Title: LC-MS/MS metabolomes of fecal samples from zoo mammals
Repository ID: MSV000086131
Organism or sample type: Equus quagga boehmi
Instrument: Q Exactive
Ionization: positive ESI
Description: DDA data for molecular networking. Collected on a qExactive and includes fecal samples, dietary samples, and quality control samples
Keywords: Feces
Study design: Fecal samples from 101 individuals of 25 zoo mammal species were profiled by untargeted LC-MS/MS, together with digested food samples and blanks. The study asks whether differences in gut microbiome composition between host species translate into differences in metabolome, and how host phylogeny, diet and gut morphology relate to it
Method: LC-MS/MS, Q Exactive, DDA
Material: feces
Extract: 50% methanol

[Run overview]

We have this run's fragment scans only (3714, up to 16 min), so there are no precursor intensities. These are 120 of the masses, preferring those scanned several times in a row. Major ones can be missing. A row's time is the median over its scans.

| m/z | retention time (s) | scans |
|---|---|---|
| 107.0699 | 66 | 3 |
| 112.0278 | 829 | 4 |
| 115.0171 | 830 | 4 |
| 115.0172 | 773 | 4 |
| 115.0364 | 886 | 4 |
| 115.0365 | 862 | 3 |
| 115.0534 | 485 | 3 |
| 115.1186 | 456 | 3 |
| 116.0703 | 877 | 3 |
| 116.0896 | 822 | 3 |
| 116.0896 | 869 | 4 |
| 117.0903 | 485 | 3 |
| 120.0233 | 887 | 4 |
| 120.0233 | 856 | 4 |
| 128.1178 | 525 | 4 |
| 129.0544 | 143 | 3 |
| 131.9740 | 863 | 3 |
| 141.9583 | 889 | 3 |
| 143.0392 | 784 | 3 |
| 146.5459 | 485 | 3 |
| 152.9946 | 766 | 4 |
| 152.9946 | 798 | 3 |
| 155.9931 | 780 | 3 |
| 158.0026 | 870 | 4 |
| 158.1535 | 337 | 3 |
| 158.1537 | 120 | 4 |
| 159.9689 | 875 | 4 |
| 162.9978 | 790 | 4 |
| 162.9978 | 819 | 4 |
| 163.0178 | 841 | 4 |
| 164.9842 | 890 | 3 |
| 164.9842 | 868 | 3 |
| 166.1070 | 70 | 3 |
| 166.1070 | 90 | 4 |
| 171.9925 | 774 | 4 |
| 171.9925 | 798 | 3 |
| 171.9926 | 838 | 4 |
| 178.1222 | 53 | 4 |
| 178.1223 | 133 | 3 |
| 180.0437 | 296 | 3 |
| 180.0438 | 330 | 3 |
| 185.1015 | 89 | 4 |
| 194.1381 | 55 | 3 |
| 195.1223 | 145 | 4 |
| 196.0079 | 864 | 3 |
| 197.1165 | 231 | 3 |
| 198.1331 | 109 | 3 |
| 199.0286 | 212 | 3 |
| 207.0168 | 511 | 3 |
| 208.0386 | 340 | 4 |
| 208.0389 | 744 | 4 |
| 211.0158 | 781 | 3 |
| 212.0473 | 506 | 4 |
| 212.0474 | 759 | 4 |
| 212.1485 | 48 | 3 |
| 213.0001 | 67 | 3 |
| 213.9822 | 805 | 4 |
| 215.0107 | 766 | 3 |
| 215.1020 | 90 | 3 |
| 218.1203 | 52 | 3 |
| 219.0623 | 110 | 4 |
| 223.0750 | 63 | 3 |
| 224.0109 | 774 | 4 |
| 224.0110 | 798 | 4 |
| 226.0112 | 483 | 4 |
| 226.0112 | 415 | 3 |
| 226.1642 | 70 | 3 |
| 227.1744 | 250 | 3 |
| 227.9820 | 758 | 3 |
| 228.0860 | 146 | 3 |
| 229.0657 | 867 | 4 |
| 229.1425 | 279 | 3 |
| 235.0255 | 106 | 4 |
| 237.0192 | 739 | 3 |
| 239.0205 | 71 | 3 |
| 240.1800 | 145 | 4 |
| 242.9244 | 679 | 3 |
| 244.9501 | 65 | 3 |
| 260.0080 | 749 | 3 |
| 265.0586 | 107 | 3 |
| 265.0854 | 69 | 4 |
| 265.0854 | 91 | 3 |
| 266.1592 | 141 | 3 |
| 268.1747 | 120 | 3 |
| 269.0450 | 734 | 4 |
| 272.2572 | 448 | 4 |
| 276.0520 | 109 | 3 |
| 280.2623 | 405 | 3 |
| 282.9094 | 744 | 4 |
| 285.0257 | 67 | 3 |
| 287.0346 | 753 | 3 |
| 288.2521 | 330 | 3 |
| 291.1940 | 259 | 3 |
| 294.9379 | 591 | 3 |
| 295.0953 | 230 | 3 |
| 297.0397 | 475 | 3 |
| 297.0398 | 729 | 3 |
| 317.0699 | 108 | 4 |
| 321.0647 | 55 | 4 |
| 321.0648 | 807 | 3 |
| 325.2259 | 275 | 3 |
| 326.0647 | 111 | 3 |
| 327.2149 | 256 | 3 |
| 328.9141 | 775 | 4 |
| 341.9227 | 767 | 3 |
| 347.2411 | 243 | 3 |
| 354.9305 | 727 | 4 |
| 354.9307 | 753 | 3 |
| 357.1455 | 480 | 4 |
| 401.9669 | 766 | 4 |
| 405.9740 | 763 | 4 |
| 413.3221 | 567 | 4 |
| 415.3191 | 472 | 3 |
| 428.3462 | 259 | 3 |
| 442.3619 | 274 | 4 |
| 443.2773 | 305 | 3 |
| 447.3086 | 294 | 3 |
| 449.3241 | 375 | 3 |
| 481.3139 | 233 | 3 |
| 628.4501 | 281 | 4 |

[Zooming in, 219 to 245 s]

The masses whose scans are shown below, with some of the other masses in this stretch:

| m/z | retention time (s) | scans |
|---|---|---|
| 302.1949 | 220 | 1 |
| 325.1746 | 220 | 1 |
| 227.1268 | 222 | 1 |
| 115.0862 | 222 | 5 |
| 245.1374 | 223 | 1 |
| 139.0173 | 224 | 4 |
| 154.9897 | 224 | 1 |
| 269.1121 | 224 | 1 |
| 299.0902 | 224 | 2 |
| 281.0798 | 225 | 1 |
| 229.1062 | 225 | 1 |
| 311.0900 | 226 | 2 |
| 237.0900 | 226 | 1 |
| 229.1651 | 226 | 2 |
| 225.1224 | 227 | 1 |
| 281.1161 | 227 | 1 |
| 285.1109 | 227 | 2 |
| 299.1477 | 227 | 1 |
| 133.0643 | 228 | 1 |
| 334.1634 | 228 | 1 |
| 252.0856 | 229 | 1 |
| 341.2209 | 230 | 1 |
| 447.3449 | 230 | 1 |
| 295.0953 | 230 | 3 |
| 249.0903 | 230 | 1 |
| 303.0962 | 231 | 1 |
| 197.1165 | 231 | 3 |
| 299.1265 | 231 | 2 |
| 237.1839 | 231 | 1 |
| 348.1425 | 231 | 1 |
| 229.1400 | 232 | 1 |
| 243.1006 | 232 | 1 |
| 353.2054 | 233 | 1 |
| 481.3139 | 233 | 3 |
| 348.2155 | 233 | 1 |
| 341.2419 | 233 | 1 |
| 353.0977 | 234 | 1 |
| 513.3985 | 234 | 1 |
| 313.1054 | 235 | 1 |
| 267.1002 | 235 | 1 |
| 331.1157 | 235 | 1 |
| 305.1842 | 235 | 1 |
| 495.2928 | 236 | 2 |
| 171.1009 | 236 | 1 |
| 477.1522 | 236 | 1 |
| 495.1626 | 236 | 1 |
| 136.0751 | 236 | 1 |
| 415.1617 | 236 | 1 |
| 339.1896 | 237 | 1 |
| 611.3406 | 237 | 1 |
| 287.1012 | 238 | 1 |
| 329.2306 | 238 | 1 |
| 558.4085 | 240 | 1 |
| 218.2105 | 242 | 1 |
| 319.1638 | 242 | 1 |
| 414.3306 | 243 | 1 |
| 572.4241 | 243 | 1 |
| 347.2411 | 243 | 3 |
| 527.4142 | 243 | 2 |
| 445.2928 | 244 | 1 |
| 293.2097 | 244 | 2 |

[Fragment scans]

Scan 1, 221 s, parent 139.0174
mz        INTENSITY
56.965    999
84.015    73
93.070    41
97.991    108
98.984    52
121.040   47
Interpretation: Likely calcium adduct ion: CaC4H7N2O+.

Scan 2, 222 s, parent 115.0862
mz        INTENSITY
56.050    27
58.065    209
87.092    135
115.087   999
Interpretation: Losses from the precursor: CO to 87.092. Fragments: 87.092 C4H11N2+, 58.065 C3H8N+, 56.050 C3H6N+. Tentatively 1,3-Dimethyl-2-imidazolidinone, CN1CCN(C)C1=O (C5H10N2O, [M+H]+).
Candidates for C5H10N2O [M+H]+, with the chance of each:
1,3-Dimethyl-2-imidazolidinone, CN1CCN(C)C1=O, p=0.68
1-methylpiperazin-2-one, CN1CCNCC1=O, p=0.07
other, p=0.25

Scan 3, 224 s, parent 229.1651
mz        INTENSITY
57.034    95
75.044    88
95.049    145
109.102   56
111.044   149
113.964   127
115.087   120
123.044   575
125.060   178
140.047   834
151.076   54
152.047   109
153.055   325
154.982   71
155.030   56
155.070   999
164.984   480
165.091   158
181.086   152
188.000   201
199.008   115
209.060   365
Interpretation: Ion formula probably C10H21N4O2+. The call may need more than this one scan. Much of the strong signal is not assigned to this ion.

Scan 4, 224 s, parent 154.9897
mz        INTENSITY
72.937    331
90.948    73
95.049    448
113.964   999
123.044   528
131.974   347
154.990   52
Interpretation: Likely iron adduct ion: FeC4H7N2O+.

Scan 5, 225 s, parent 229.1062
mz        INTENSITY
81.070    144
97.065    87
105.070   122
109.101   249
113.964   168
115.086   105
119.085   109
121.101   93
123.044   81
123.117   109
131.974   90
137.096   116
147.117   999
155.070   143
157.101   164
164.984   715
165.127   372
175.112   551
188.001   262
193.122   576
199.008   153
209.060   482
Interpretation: Composition C11H17O5+; not identified further. This scan alone may not settle the call.

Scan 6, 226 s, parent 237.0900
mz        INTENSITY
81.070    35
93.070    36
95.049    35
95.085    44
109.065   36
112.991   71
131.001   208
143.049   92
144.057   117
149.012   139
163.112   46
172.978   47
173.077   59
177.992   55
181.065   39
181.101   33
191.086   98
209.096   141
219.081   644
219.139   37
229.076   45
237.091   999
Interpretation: C16H13O2+; most likely C16H12O2 as [M+H]+. No structure assigned.

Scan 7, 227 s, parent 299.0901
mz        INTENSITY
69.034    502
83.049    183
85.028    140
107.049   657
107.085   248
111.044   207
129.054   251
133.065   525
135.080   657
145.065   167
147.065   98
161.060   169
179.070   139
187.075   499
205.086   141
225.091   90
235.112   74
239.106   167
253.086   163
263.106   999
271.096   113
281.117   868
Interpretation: Losses from the precursor: CO to 271.096, CH2O2 to 253.086. Ion formula probably C17H15O5+.

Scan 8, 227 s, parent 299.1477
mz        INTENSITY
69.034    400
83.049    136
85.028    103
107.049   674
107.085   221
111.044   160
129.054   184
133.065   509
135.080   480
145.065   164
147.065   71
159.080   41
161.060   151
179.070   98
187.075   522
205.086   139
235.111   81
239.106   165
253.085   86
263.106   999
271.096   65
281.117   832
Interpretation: Ion formula probably C15H23O6+. This scan alone may not settle the call.

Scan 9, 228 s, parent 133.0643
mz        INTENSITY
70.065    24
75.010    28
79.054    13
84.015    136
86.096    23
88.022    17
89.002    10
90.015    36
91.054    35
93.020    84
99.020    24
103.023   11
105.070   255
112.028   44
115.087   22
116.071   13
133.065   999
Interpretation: Losses from the precursor: CO to 105.070, C2H2O to 91.054. Fragments: 105.070 C8H9+, 91.054 C7H7+, 79.054 C6H7+. Composition C9H9O+; not identified further.

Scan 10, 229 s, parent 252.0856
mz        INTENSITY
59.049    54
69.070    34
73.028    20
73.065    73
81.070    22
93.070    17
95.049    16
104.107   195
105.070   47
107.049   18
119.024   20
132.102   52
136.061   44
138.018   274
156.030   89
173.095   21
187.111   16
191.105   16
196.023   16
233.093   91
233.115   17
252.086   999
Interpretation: Ion formula probably C12H14NO5+. This ion alone may not settle the call.

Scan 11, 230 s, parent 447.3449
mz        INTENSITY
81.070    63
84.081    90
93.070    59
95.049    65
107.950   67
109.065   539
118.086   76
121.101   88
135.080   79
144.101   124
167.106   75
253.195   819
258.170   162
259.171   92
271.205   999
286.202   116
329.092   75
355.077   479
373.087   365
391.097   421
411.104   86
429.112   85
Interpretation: C28H47O4+; most likely C28H46O4 as [M+H]+. No structure assigned. Much of the strong signal is not assigned to this ion.

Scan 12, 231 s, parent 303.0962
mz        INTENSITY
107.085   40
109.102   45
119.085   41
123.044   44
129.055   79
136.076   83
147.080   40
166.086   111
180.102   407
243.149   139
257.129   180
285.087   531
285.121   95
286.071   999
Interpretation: Peaks explained: 286.071 C15H12NO5+, 285.087 C15H13N2O4+, 166.086 C9H12NO2+, 136.076 C8H10NO+. C15H15N2O5+; most likely C15H14N2O5 as [M+H]+. No structure assigned.

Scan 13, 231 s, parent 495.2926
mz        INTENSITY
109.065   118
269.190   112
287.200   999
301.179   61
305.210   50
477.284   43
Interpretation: Fragments: 287.200 C19H27O2+, 109.065 C7H9O+. Ion formula probably C27H43O8+.

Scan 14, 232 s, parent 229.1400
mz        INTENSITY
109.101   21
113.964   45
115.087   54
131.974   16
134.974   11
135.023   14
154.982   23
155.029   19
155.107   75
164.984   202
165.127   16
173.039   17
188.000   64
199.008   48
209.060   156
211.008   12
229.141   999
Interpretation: Ion formula probably C10H22NaO4+. This ion alone may not settle the call.

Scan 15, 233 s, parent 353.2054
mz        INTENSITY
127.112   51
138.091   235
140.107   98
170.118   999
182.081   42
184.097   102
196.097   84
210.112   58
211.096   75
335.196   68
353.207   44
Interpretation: Ion formula probably C18H29N2O5+. This scan alone may not settle the call.

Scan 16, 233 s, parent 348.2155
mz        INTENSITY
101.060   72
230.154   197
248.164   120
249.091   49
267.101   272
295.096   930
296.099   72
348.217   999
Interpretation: Ion formula probably C20H30NO4+. This scan alone may not settle the call.

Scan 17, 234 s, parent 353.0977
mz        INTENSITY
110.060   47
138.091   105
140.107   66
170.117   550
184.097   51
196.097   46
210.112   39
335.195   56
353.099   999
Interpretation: Ion formula probably C18H18NaO6+. This scan alone may not settle the call.

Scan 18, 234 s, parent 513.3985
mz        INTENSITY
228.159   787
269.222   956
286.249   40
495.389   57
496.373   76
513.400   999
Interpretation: Fragments: 496.373 C27H50N3O5+, 495.389 C27H51N4O4+, 269.222 C15H29N2O2+, 228.159 C12H22NO3+. C27H53N4O5+; most likely C27H52N4O5 as [M+H]+. No structure assigned. Likely class: Fatty Acyls.

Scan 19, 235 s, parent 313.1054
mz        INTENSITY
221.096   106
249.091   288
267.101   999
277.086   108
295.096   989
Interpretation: Losses from the precursor: H2O to 295.096, 2 H2O to 277.086, CH2O2 to 267.101, CH2O2 + H2O to 249.091. Fragment formulas: 295.096 C18H15O4+, 277.086 C18H13O3+, 267.101 C17H15O3+, 249.091 C17H13O2+, 221.096 C16H13O+. C18H17O5+; most likely C18H16O5 as [M+H]+. No structure assigned.

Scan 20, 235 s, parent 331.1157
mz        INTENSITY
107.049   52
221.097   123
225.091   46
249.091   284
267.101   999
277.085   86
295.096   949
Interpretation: Losses from the precursor: 2 H2O to 295.096, CH2O2 + H2O to 267.101. Fragments: 295.096 C18H15O4+, 267.101 C17H15O3+, 249.091 C17H13O2+. C18H19O6+; most likely C18H18O6 as [M+H]+. No structure assigned.
Candidates for C18H18O6 [M+H]+, with the chance of each:
O=C(O)CCc1ccc(O)c(-c2cc(CCC(=O)O)ccc2O)c1, p=0.26
O=C(O)CCc1ccc(Oc2cc(CCC(=O)O)ccc2O)cc1, p=0.08
other, p=0.66

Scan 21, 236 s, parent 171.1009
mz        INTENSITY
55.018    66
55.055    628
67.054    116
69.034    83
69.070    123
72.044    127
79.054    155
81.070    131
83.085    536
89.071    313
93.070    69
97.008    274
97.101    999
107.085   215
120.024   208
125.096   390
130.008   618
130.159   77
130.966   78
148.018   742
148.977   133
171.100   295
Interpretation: Assigned product ions: 97.101 C7H13+, 55.055 C4H7+. Composition C9H15O3+; not identified further.

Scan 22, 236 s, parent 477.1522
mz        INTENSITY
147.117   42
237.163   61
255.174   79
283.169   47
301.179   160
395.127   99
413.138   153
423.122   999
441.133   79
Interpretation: Losses from the precursor: 3 H2O to 423.122, CH2O2 + H2O to 413.138. Assigned product ions: 423.122 C27H19O5+, 413.138 C26H21O5+. C27H25O8+; most likely C27H24O8 as [M+H]+. No structure assigned.

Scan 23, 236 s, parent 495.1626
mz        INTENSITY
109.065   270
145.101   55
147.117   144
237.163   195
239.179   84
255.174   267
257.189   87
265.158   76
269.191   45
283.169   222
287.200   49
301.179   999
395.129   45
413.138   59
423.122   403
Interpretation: Ion formula probably C27H27O9+. This ion alone may not settle the call.

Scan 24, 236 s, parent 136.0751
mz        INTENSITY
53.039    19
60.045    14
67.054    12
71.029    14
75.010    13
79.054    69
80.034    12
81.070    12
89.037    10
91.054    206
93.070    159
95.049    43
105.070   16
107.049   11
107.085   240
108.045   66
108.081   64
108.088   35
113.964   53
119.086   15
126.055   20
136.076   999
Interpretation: Losses from the precursor: CO to 108.081, C2H4 to 108.045, HNCO to 93.070, CH3NO to 91.054. Peaks explained: 108.045 C6H6NO+, 93.070 C7H9+, 91.054 C7H7+, 79.054 C6H7+. Composition C8H10NO+; not identified further.

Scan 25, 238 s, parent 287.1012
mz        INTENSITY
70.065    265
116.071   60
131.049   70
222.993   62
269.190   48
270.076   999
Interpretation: Losses from the precursor: NH3 to 270.076. Ion formula probably C15H15N2O4+.

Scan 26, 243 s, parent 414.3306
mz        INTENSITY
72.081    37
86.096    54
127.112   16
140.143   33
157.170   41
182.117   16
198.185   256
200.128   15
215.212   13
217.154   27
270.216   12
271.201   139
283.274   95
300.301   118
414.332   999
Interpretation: Assigned product ions: 300.301 C17H38N3O+, 283.274 C17H35N2O+, 271.201 C14H27N2O3+, 198.185 C12H24NO+. C22H44N3O4+; most likely C22H43N3O4 as [M+H]+. No structure assigned. Likely class: Fatty Acyls.

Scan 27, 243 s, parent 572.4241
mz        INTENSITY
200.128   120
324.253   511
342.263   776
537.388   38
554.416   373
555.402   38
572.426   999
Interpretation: Losses from the precursor: H2O to 554.416. Candidate ion formulas, none certain: C30H58N3O7+ 0.89. Top candidate: [M+H]+ of C30H57N3O7. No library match.

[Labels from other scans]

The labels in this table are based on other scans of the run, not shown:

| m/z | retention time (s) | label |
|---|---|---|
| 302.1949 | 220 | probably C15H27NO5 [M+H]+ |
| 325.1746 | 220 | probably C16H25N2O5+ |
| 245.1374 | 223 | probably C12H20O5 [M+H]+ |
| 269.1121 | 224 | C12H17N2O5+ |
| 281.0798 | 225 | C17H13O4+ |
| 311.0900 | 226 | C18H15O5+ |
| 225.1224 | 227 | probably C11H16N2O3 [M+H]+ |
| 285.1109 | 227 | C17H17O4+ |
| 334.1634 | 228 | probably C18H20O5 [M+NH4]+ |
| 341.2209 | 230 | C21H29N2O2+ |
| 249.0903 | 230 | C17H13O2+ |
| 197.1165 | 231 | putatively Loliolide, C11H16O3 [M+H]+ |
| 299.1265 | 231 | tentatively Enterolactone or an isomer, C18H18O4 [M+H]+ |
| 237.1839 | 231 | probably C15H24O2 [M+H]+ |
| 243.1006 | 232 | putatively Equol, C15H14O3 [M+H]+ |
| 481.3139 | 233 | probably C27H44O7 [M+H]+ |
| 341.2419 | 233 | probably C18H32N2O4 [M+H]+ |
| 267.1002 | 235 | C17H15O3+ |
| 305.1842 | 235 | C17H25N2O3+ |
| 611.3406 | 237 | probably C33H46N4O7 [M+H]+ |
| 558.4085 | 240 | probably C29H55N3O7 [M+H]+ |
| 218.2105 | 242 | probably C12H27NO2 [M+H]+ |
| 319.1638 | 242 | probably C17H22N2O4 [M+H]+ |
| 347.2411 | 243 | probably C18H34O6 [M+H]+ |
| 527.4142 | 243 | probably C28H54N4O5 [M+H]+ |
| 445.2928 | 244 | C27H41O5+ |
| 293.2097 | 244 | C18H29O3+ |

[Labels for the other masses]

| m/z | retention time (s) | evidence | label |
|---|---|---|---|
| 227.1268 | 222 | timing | probably [M+H-H2O]+ of the molecule that gives 245.1374 (C12H20O5) |
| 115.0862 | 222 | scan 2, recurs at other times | tentatively 1,3-Dimethyl-2-imidazolidinone, C5H10N2O [M+H]+ (perhaps background, or a peak's tail) |
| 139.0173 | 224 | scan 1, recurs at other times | probably a calcium adduct ion (perhaps background, or a peak's tail) |
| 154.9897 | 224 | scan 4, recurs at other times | probably an iron adduct ion (perhaps background, or a peak's tail) |
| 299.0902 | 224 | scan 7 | tentatively C17H15O5+ |
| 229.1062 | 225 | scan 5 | probably C11H17O5+ |
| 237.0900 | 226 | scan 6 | probably C16H12O2 [M+H]+ |
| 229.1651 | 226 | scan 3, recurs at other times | tentatively C10H21N4O2+ (the spectrum may be mixed) (perhaps background, or a peak's tail) |
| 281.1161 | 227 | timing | probably [M+H-H2O]+ of the molecule that gives 299.1265 (tentatively Enterolactone or an isomer) |
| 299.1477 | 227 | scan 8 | tentatively C15H23O6+ |
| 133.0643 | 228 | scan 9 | probably C9H9O+ |
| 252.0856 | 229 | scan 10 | tentatively C12H14NO5+ |
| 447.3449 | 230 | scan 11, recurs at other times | probably C28H46O4 [M+H]+ (the spectrum may be mixed) (perhaps background, or a peak's tail) |
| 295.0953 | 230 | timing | probably [M+H-2H2O]+ of the molecule that gives 331.1157 (C18H18O6) |
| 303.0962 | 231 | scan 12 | probably C15H14N2O5 [M+H]+ |
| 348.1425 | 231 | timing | probably [M+NH4]+ of the molecule that gives 331.1157 (C18H18O6) |
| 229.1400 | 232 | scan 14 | tentatively C10H22NaO4+ |
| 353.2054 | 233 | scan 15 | tentatively C18H29N2O5+ |
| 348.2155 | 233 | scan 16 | tentatively C20H30NO4+ |
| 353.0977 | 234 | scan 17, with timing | probably [M+Na]+ of the molecule that gives 331.1157 (C18H18O6) |
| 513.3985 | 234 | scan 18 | probably C27H52N4O5 [M+H]+ |
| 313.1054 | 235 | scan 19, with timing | probably [M+H-H2O]+ of the molecule that gives 331.1157 (C18H18O6) |
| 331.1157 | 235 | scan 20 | probably C18H18O6 [M+H]+ |
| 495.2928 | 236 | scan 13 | tentatively C27H43O8+ |
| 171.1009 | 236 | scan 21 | C9H15O3+ |
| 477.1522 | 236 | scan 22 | probably C27H24O8 [M+H]+ |
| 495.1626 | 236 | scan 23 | tentatively C27H27O9+ |
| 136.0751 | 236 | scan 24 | C8H10NO+ |
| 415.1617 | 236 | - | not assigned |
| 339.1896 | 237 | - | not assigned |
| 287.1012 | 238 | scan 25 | tentatively C15H15N2O4+ |
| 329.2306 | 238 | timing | probably [M+H-H2O]+ of the molecule that gives 347.2411 (C18H34O6) |
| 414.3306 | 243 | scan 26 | probably C22H43N3O4 [M+H]+ |
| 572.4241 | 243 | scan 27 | not assigned |

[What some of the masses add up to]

- At 223 s, 2 masses probably come from one molecule, C12H20O5: 245.1374 [M+H]+ and 227.1268 [M+H-H2O]+.
- At 231 s, 2 masses probably come from one molecule, tentatively Enterolactone or an isomer (C18H18O4): 299.1265 [M+H]+ and 281.1161 [M+H-H2O]+.
- At 235 s, 5 masses probably come from one molecule, C18H18O6: 331.1157 [M+H]+, 353.0977 [M+Na]+, 348.1425 [M+NH4]+, 313.1054 [M+H-H2O]+ and 295.0953 [M+H-2H2O]+.
- At 243 s, 2 masses probably come from one molecule, C18H34O6: 347.2411 [M+H]+ and 329.2306 [M+H-H2O]+.